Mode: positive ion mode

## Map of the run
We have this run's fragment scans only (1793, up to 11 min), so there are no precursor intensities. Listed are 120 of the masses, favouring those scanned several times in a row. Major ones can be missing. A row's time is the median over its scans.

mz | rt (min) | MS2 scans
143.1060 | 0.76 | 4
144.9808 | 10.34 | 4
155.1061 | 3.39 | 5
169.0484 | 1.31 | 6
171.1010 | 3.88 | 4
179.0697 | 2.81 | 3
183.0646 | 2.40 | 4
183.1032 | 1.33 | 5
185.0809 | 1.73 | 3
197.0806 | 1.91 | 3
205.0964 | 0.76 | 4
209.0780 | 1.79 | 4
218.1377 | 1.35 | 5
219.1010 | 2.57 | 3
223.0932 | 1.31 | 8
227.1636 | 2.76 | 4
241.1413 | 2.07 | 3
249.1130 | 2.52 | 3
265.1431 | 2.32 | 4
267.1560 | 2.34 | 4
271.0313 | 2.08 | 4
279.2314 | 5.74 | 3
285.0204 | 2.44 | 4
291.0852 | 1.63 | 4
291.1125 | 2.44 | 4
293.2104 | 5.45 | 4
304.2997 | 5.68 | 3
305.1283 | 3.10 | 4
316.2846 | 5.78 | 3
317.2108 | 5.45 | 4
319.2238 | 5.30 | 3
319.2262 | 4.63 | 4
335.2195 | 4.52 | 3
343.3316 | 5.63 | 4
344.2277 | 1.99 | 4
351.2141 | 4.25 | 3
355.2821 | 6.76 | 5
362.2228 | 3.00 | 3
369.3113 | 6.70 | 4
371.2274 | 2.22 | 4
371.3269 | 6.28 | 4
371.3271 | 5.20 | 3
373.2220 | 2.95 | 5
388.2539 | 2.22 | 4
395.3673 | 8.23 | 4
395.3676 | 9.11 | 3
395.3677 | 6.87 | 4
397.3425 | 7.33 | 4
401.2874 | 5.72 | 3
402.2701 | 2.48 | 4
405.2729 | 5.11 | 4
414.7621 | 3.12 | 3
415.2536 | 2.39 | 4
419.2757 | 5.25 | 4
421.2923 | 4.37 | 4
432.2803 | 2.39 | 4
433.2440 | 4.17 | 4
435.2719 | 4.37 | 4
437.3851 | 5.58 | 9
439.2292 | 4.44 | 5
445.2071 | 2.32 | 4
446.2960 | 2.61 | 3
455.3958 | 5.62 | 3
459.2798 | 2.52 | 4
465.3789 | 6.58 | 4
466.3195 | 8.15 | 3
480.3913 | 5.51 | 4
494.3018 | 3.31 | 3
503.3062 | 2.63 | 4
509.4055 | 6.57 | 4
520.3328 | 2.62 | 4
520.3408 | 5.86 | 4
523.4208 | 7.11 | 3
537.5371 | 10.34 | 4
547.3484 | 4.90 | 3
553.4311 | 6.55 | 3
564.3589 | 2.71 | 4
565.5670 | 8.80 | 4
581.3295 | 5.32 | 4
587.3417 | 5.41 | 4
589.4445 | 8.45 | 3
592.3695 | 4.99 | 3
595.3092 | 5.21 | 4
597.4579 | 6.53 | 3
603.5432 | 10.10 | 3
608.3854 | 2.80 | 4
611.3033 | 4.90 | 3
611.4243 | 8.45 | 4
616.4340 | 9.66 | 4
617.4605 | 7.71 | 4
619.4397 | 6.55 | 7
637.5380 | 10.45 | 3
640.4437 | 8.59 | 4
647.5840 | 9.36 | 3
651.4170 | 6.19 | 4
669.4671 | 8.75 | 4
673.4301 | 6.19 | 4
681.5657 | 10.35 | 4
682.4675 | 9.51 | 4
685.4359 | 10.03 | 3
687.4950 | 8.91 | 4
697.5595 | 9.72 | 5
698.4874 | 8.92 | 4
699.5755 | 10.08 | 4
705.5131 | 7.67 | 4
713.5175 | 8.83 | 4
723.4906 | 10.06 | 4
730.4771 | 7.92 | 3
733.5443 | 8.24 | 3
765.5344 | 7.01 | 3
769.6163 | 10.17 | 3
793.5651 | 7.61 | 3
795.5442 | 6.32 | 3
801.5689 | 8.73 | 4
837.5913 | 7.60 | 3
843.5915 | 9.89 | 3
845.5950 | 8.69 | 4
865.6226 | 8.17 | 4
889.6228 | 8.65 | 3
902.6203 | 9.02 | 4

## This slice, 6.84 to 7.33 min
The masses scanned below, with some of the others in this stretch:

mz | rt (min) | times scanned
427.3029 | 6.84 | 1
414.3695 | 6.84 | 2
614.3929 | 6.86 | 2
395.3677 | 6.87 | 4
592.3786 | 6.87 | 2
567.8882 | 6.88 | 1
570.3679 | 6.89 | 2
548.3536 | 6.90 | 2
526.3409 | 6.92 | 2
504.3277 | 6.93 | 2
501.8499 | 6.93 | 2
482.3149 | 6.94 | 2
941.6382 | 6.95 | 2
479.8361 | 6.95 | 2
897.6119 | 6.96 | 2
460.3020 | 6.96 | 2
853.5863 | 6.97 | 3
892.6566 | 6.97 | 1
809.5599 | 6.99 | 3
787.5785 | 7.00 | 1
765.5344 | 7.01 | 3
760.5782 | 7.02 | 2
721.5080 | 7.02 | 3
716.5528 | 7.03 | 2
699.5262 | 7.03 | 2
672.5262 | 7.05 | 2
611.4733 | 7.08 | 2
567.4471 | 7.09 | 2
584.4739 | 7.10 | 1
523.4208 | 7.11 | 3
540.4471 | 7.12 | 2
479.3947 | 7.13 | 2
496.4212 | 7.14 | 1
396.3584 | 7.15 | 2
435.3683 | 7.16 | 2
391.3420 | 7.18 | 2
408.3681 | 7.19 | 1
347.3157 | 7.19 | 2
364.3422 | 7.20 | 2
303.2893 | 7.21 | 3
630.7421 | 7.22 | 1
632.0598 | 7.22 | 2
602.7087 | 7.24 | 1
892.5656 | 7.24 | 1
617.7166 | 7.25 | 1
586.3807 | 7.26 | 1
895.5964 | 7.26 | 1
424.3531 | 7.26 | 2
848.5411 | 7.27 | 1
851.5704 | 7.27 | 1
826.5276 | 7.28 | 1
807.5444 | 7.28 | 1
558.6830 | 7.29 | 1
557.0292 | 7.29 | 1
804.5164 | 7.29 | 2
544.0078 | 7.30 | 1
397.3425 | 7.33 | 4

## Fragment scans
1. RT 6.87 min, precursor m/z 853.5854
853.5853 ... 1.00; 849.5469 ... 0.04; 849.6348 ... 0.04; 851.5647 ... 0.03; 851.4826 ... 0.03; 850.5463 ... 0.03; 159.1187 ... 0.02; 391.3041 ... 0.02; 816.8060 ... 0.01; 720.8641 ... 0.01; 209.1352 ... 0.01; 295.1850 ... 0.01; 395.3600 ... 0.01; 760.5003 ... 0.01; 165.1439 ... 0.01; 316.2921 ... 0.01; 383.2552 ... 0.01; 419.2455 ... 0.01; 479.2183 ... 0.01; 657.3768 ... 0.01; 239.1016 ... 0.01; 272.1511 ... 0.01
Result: Best ion formula, uncertain: C42H86NaO15+. Another ion of the same compound would help confirm this.

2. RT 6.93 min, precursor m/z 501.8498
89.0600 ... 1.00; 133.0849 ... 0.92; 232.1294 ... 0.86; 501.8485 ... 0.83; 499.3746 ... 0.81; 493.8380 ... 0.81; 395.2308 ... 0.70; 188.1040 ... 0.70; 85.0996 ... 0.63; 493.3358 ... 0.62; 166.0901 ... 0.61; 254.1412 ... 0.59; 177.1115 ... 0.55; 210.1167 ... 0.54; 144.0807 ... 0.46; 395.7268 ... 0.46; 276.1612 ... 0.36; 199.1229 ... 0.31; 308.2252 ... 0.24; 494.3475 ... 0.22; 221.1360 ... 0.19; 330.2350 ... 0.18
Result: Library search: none. No confident formula. Small ions: 144.0807 C10H10N+, 89.0600 C4H9O2+. Often a marker: 89.0600 (polyethylene glycol unit); isomers are possible.

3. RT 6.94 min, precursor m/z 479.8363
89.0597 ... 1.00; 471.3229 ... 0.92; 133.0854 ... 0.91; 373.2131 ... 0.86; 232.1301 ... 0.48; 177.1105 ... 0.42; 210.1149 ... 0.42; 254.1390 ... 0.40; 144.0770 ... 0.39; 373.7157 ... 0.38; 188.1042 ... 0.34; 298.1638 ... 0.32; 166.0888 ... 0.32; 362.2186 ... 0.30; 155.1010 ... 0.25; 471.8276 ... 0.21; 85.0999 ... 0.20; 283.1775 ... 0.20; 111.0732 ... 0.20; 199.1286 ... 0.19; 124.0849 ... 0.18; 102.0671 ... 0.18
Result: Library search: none. No confident formula. Small ions: 133.0854 C6H13O3+, 89.0597 C4H9O2+. Often a marker: 133.0854 (polyethylene glycol unit), 89.0597 (polyethylene glycol unit); isomers are possible.

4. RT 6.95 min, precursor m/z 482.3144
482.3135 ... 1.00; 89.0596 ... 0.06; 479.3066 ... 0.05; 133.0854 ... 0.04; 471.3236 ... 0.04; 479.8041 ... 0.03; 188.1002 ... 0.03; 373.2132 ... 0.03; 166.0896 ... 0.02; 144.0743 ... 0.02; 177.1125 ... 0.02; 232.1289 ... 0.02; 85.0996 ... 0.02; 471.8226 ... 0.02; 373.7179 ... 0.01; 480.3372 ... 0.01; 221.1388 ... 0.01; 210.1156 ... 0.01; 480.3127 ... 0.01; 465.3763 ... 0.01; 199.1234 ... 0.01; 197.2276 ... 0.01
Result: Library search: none. No confident formula. Small ions: 133.0854 C6H13O3+, 89.0596 C4H9O2+. Often a marker: 133.0854 (polyethylene glycol unit), 89.0596 (polyethylene glycol unit); isomers are possible.

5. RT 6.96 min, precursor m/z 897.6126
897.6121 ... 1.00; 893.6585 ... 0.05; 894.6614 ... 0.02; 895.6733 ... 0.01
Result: Best ion formula, uncertain: C44H90NaO16+. Another ion of the same compound would help confirm this.

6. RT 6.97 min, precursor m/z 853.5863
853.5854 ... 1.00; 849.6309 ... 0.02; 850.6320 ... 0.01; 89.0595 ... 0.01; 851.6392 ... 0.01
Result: Best ion formula, uncertain: C42H86NaO15+. Another ion of the same compound would help confirm this.

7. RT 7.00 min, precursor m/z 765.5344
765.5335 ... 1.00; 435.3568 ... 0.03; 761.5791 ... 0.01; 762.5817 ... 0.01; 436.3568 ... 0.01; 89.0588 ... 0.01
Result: Best ion formula, uncertain: C38H78NaO13+. Another ion of the same compound would help confirm this.

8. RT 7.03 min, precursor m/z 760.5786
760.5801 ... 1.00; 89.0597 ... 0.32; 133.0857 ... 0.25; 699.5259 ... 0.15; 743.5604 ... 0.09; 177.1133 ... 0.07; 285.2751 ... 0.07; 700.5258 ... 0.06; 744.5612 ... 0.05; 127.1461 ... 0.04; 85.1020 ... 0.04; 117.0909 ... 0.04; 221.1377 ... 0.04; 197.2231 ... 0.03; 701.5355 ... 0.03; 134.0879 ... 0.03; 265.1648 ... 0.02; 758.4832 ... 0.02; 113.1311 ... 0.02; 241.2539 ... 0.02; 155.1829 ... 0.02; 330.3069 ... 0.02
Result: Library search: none. No confident formula. Small ions: 133.0857 C6H13O3+, 117.0909 C6H13O2+, 89.0597 C4H9O2+. Often a marker: 133.0857 (polyethylene glycol unit), 89.0597 (polyethylene glycol unit); isomers are possible.

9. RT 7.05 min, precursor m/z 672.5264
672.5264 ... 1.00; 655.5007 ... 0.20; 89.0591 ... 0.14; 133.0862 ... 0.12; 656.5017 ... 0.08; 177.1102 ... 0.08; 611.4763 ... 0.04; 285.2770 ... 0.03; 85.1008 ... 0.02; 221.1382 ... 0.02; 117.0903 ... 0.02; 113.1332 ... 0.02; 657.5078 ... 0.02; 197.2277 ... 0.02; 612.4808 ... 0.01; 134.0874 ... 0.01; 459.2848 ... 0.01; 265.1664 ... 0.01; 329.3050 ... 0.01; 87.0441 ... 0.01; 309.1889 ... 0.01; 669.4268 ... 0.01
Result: Best ion formula, uncertain: C34H74NO11+. A better scan would help confirm this.

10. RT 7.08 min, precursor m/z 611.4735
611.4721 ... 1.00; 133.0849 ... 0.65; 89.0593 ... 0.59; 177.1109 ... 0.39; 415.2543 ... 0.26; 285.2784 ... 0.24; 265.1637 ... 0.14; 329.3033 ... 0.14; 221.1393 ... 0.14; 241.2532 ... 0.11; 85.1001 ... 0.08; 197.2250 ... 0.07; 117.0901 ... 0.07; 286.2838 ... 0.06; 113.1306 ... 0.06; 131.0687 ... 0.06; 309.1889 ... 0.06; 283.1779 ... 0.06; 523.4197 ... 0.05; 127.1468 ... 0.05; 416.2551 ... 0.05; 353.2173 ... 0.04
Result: [M+H]+ of C32H66O10; probably CCCCCCCCCCCCCCOCCOCCOCCOCCOCCOCCOCCOCCOCCO or a near isomer.
Fragment ions:
- 611.4721 precursor
- 523.4197 C28H59O8+ (C4H8O2 lost)
- 415.2543 C18H39O10+
- 353.2173 C16H33O8+
- 329.3033 C20H41O3+
- 309.1889 C14H29O7+
- 285.2784 C18H37O2+
- 265.1637 C12H25O6+
- 197.2250 C14H29+
- 133.0849 C6H13O3+
- 127.1468 C9H19+
- 117.0901 C6H13O2+
- 89.0593 C4H9O2+
- 85.1001 C6H13+

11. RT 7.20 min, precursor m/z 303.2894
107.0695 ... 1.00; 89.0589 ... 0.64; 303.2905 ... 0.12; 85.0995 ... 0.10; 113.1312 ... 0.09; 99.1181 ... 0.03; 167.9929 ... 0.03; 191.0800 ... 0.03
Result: Best ion formula, uncertain: C18H39O3+. A better scan would help confirm this.
Chance of each structure for C18H38O3 [M+H]+:
- 2-(2-tetradecoxyethoxy)ethanol, CCCCCCCCCCCCCCOCCOCCO 0.10
- 2-methoxy-3-tetradecoxypropan-1-ol, CCCCCCCCCCCCCCOCC(CO)OC 0.06
- 2-(2-tetradecan-4-yloxyethoxy)ethanol, CCCCCCCCCCC(CCC)OCCOCCO 0.05
- 2-(2-tetradecan-7-yloxyethoxy)ethanol, CCCCCCCC(CCCCCC)OCCOCCO 0.03
- 2-[2-(8-ethyldodecan-6-yloxy)ethoxy]ethanol, CCCCCC(CC(CC)CCCC)OCCOCCO 0.03
- not listed 0.73
Fragment ions:
- 303.2905 precursor
- 113.1312 C8H17+
- 107.0695 C4H11O3+

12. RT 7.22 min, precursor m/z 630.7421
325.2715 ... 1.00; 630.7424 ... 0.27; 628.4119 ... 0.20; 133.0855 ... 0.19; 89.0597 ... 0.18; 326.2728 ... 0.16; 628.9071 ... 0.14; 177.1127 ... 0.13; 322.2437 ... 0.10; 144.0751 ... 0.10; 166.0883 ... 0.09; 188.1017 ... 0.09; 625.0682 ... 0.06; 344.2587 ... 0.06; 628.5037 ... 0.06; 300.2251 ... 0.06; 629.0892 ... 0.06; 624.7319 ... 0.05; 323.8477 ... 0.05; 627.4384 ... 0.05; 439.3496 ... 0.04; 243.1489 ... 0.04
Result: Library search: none. No confident formula. Small ions: 133.0855 C6H13O3+, 89.0597 C4H9O2+. Often a marker: 133.0855 (polyethylene glycol unit), 89.0597 (polyethylene glycol unit); isomers are possible.

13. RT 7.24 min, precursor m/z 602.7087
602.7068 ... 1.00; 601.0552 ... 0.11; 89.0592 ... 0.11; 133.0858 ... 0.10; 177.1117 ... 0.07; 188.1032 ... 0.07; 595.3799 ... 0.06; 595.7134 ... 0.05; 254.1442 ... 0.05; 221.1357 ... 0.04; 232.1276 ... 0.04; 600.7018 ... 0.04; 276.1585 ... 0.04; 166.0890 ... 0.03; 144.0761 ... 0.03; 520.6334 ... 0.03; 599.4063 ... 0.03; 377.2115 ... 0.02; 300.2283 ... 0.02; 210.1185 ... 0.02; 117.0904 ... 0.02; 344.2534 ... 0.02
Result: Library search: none. No confident formula. Small ions: 144.0761 C5H10N3O2+, 133.0858 C6H13O3+, 89.0592 C4H9O2+. Often a marker: 133.0858 (polyethylene glycol unit), 89.0592 (polyethylene glycol unit); isomers are possible.

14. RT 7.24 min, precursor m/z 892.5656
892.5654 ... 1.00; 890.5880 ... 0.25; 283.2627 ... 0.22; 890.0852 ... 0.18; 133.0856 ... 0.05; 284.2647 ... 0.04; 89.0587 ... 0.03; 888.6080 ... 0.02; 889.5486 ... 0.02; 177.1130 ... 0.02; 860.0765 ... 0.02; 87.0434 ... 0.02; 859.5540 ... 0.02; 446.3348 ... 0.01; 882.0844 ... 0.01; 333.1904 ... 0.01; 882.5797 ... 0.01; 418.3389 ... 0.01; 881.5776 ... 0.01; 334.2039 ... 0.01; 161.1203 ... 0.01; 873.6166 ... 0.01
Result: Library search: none. No confident formula. Small ions: 133.0856 C6H13O3+, 89.0587 C4H9O2+, 87.0434 C4H7O2+. Often a marker: 133.0856 (polyethylene glycol unit); isomers are possible.

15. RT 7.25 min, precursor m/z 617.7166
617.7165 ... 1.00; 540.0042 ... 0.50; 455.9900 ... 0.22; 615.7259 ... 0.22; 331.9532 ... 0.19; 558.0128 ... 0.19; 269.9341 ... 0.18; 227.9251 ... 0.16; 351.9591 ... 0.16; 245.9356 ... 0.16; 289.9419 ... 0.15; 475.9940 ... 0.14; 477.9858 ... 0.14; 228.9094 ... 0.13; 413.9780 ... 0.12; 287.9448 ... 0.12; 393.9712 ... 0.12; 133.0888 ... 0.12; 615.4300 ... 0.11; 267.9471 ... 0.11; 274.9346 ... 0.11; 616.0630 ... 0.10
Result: Likely inorganic or metal-containing ion.

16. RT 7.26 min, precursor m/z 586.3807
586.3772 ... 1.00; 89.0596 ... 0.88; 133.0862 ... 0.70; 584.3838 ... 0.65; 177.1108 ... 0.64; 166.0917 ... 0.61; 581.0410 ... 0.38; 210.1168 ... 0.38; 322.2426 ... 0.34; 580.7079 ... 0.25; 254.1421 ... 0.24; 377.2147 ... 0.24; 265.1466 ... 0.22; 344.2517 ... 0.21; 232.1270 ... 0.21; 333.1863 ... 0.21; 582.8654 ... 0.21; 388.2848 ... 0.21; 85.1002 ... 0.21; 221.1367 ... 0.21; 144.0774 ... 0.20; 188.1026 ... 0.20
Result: Best ion formula, uncertain: C27H56NO12+. This spectrum alone may not be enough to confirm it.

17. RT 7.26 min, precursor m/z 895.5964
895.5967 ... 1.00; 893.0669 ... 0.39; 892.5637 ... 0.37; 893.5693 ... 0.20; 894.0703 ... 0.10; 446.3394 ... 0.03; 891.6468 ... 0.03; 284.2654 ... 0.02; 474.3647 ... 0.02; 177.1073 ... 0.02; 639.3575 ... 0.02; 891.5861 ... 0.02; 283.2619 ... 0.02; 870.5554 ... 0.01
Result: Best ion formula, uncertain: C44H88NaO16+. Another ion of the same compound would help confirm this.

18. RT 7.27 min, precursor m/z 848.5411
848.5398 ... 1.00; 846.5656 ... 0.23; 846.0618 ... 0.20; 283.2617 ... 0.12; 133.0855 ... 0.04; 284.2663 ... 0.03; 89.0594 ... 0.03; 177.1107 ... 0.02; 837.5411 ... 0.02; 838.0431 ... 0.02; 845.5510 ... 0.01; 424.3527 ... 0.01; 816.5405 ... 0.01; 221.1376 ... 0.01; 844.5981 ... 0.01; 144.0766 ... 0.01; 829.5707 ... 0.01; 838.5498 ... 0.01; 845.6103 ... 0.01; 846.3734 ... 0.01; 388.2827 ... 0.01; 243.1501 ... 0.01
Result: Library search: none. No confident formula. Small ions: 133.0855 C6H13O3+, 89.0594 C4H9O2+. Often a marker: 133.0855 (polyethylene glycol unit); isomers are possible.

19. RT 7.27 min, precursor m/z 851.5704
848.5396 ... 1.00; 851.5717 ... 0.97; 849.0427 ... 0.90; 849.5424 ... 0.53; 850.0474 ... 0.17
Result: Best ion formula, uncertain: C42H84NaO15+. Another ion of the same compound would help confirm this.

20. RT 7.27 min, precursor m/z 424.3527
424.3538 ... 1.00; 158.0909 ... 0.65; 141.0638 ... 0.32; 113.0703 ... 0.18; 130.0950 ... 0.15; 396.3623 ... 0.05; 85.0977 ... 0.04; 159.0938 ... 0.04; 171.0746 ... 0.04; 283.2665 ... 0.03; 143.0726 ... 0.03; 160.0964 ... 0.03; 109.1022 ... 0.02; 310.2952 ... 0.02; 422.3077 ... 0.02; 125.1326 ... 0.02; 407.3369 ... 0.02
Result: Ion formula C24H46N3O3+; adduct and structure open. A better scan would help confirm this.
Fragment ions:
- 424.3538 precursor
- 158.0909 C6H12N3O2+
- 113.0703 C5H9N2O+

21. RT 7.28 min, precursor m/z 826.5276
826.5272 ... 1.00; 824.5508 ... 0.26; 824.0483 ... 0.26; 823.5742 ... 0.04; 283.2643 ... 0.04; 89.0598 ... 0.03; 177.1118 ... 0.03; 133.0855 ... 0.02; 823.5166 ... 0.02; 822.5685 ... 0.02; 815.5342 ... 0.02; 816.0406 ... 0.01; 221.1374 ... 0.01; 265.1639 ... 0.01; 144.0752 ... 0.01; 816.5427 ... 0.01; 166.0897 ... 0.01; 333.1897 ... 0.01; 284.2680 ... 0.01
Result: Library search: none. No confident formula. Small ions: 133.0855 C6H13O3+, 89.0598 C4H9O2+.

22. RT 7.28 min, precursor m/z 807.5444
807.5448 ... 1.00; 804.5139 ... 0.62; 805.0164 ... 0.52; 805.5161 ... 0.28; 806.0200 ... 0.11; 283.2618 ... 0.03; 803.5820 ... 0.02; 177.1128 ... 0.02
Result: Best ion formula, uncertain: C40H80NaO14+. Another ion of the same compound would help confirm this.

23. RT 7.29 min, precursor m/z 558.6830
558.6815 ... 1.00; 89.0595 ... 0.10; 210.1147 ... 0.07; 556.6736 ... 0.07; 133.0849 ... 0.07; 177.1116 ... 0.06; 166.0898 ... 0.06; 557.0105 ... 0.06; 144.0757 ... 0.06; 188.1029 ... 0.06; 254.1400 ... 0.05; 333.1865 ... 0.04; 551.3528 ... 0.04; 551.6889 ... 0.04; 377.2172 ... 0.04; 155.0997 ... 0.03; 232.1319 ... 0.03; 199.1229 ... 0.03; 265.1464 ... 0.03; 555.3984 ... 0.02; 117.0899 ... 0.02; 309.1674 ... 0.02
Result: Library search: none. No confident formula. Small ions: 144.0757 C5H10N3O2+, 89.0595 C4H9O2+. Often a marker: 89.0595 (polyethylene glycol unit); isomers are possible.

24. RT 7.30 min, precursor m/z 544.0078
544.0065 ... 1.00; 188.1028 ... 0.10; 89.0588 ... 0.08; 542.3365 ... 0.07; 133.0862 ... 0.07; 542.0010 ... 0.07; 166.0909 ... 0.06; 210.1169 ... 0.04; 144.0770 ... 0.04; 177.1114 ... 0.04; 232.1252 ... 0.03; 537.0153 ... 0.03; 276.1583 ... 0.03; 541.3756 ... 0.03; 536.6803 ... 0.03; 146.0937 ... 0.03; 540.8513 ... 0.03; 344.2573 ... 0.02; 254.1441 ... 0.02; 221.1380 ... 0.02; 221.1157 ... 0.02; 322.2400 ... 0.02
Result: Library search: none. No confident formula. Small ions: 133.0862 C6H13O3+, 89.0588 C4H9O2+. Often a marker: 133.0862 (polyethylene glycol unit), 89.0588 (polyethylene glycol unit); isomers are possible.

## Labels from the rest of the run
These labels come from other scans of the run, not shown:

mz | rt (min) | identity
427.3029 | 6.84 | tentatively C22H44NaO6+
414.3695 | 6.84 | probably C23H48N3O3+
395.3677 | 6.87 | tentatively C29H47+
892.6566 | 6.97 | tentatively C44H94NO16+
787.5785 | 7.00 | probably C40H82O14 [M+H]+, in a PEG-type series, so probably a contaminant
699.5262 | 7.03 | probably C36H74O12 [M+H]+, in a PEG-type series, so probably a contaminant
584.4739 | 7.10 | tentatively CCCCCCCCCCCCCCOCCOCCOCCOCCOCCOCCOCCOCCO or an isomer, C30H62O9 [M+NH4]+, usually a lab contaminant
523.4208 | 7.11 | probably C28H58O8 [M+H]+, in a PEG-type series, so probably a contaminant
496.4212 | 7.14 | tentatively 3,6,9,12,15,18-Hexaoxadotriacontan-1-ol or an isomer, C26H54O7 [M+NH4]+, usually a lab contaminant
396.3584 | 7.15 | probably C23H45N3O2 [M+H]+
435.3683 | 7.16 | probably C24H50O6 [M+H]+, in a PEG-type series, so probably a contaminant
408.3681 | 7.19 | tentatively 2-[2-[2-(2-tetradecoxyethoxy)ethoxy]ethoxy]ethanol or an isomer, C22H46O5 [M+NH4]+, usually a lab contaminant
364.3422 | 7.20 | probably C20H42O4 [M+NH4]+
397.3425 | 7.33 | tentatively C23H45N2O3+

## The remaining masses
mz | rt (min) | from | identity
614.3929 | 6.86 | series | likely an ethoxylated polymer, one of a series 44.026 Da apart in neutral mass
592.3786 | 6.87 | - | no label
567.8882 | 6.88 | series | likely an ethoxylated polymer, one of a series 44.026 Da apart in neutral mass
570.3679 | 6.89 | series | likely an ethoxylated polymer, one of a series 44.026 Da apart in neutral mass
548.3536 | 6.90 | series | likely an ethoxylated polymer, one of a series 44.026 Da apart in neutral mass
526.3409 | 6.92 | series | likely an ethoxylated polymer, one of a series 44.026 Da apart in neutral mass
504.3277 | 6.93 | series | likely an ethoxylated polymer, one of a series 44.026 Da apart in neutral mass
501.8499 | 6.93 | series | likely an ethoxylated polymer, one of a series 44.026 Da apart in neutral mass
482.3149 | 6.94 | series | likely an ethoxylated polymer, one of a series 44.026 Da apart in neutral mass
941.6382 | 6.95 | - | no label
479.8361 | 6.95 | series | likely an ethoxylated polymer, one of a series 44.026 Da apart in neutral mass
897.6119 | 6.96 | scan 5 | tentatively C44H90NaO16+
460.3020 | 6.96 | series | likely an ethoxylated polymer, one of a series 44.026 Da apart in neutral mass
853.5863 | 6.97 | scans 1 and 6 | tentatively C42H86NaO15+
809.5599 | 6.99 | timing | probably [M+Na]+ of the molecule that gives 787.5785 (C40H82O14), in a PEG-type series, so probably a contaminant
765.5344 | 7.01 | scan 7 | tentatively C38H78NaO13+
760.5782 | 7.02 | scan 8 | no label
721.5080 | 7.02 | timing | probably [M+Na]+ of the molecule that gives 699.5262 (C36H74O12), in a PEG-type series, so probably a contaminant
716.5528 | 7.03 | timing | probably [M+NH4]+ of the molecule that gives 699.5262 (C36H74O12), in a PEG-type series, so probably a contaminant
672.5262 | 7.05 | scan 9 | tentatively C34H74NO11+
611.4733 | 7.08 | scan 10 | likely CCCCCCCCCCCCCCOCCOCCOCCOCCOCCOCCOCCOCCOCCO or an isomer, C32H66O10 [M+H]+, usually a lab contaminant
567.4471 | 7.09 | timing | probably [M+H]+ of the molecule that gives 584.4739 (tentatively CCCCCCCCCCCCCCOCCOCCOCCOCCOCCOCCOCCOCCO or an isomer), usually a lab contaminant
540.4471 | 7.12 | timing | probably [M+NH4]+ of the molecule that gives 523.4208 (C28H58O8), in a PEG-type series, so probably a contaminant
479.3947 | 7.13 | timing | probably [M+H]+ of the molecule that gives 496.4212 (tentatively 3,6,9,12,15,18-Hexaoxadotriacontan-1-ol or an isomer), usually a lab contaminant
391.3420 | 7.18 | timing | probably [M+H]+ of the molecule that gives 408.3681 (C22H46O5), usually a lab contaminant
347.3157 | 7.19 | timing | probably [M+H]+ of the molecule that gives 364.3422 (C20H42O4)
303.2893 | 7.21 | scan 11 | tentatively C18H39O3+, in a PEG-type series, so probably a contaminant
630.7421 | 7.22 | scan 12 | no label
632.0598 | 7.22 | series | likely an ethoxylated polymer, one of a series 44.026 Da apart in neutral mass
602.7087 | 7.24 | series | likely an ethoxylated polymer, one of a series 44.026 Da apart in neutral mass
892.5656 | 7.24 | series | likely an ethoxylated polymer, one of a series 44.026 Da apart in neutral mass
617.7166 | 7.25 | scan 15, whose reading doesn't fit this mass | no label
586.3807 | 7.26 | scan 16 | tentatively C27H56NO12+
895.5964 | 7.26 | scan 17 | tentatively C44H88NaO16+
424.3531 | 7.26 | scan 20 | probably C24H46N3O3+
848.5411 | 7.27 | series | likely an ethoxylated polymer, one of a series 44.026 Da apart in neutral mass
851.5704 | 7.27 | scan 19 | tentatively C42H84NaO15+
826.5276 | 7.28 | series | likely an ethoxylated polymer, one of a series 44.026 Da apart in neutral mass
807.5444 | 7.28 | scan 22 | tentatively C40H80NaO14+
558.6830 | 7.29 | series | likely an ethoxylated polymer, one of a series 44.026 Da apart in neutral mass
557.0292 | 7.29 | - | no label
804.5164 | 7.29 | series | likely an ethoxylated polymer, one of a series 44.026 Da apart in neutral mass
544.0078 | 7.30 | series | likely an ethoxylated polymer, one of a series 44.026 Da apart in neutral mass

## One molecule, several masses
- At 7.00 min, 2 masses probably come from one molecule, C40H82O14, in a PEG-type series, so probably a contaminant: 787.5785 [M+H]+ and 809.5599 [M+Na]+.
- At 7.03 min, 3 masses probably come from one molecule, C36H74O12, in a PEG-type series, so probably a contaminant: 699.5262 [M+H]+, 721.5080 [M+Na]+ and 716.5528 [M+NH4]+.
- At 7.10 min, 2 masses probably come from one molecule, tentatively CCCCCCCCCCCCCCOCCOCCOCCOCCOCCOCCOCCOCCO or an isomer (C30H62O9), usually a lab contaminant: 584.4739 [M+NH4]+ and 567.4471 [M+H]+.
- At 7.11 min, 2 masses probably come from one molecule, C28H58O8, in a PEG-type series, so probably a contaminant: 523.4208 [M+H]+ and 540.4471 [M+NH4]+.
- At 7.14 min, 2 masses probably come from one molecule, tentatively 3,6,9,12,15,18-Hexaoxadotriacontan-1-ol or an isomer (C26H54O7), usually a lab contaminant: 496.4212 [M+NH4]+ and 479.3947 [M+H]+.
- At 7.19 min, 2 masses probably come from one molecule, tentatively 2-[2-[2-(2-tetradecoxyethoxy)ethoxy]ethoxy]ethanol or an isomer (C22H46O5), usually a lab contaminant: 408.3681 [M+NH4]+ and 391.3420 [M+H]+.
- At 7.20 min, 2 masses probably come from one molecule, C20H42O4: 364.3422 [M+NH4]+ and 347.3157 [M+H]+.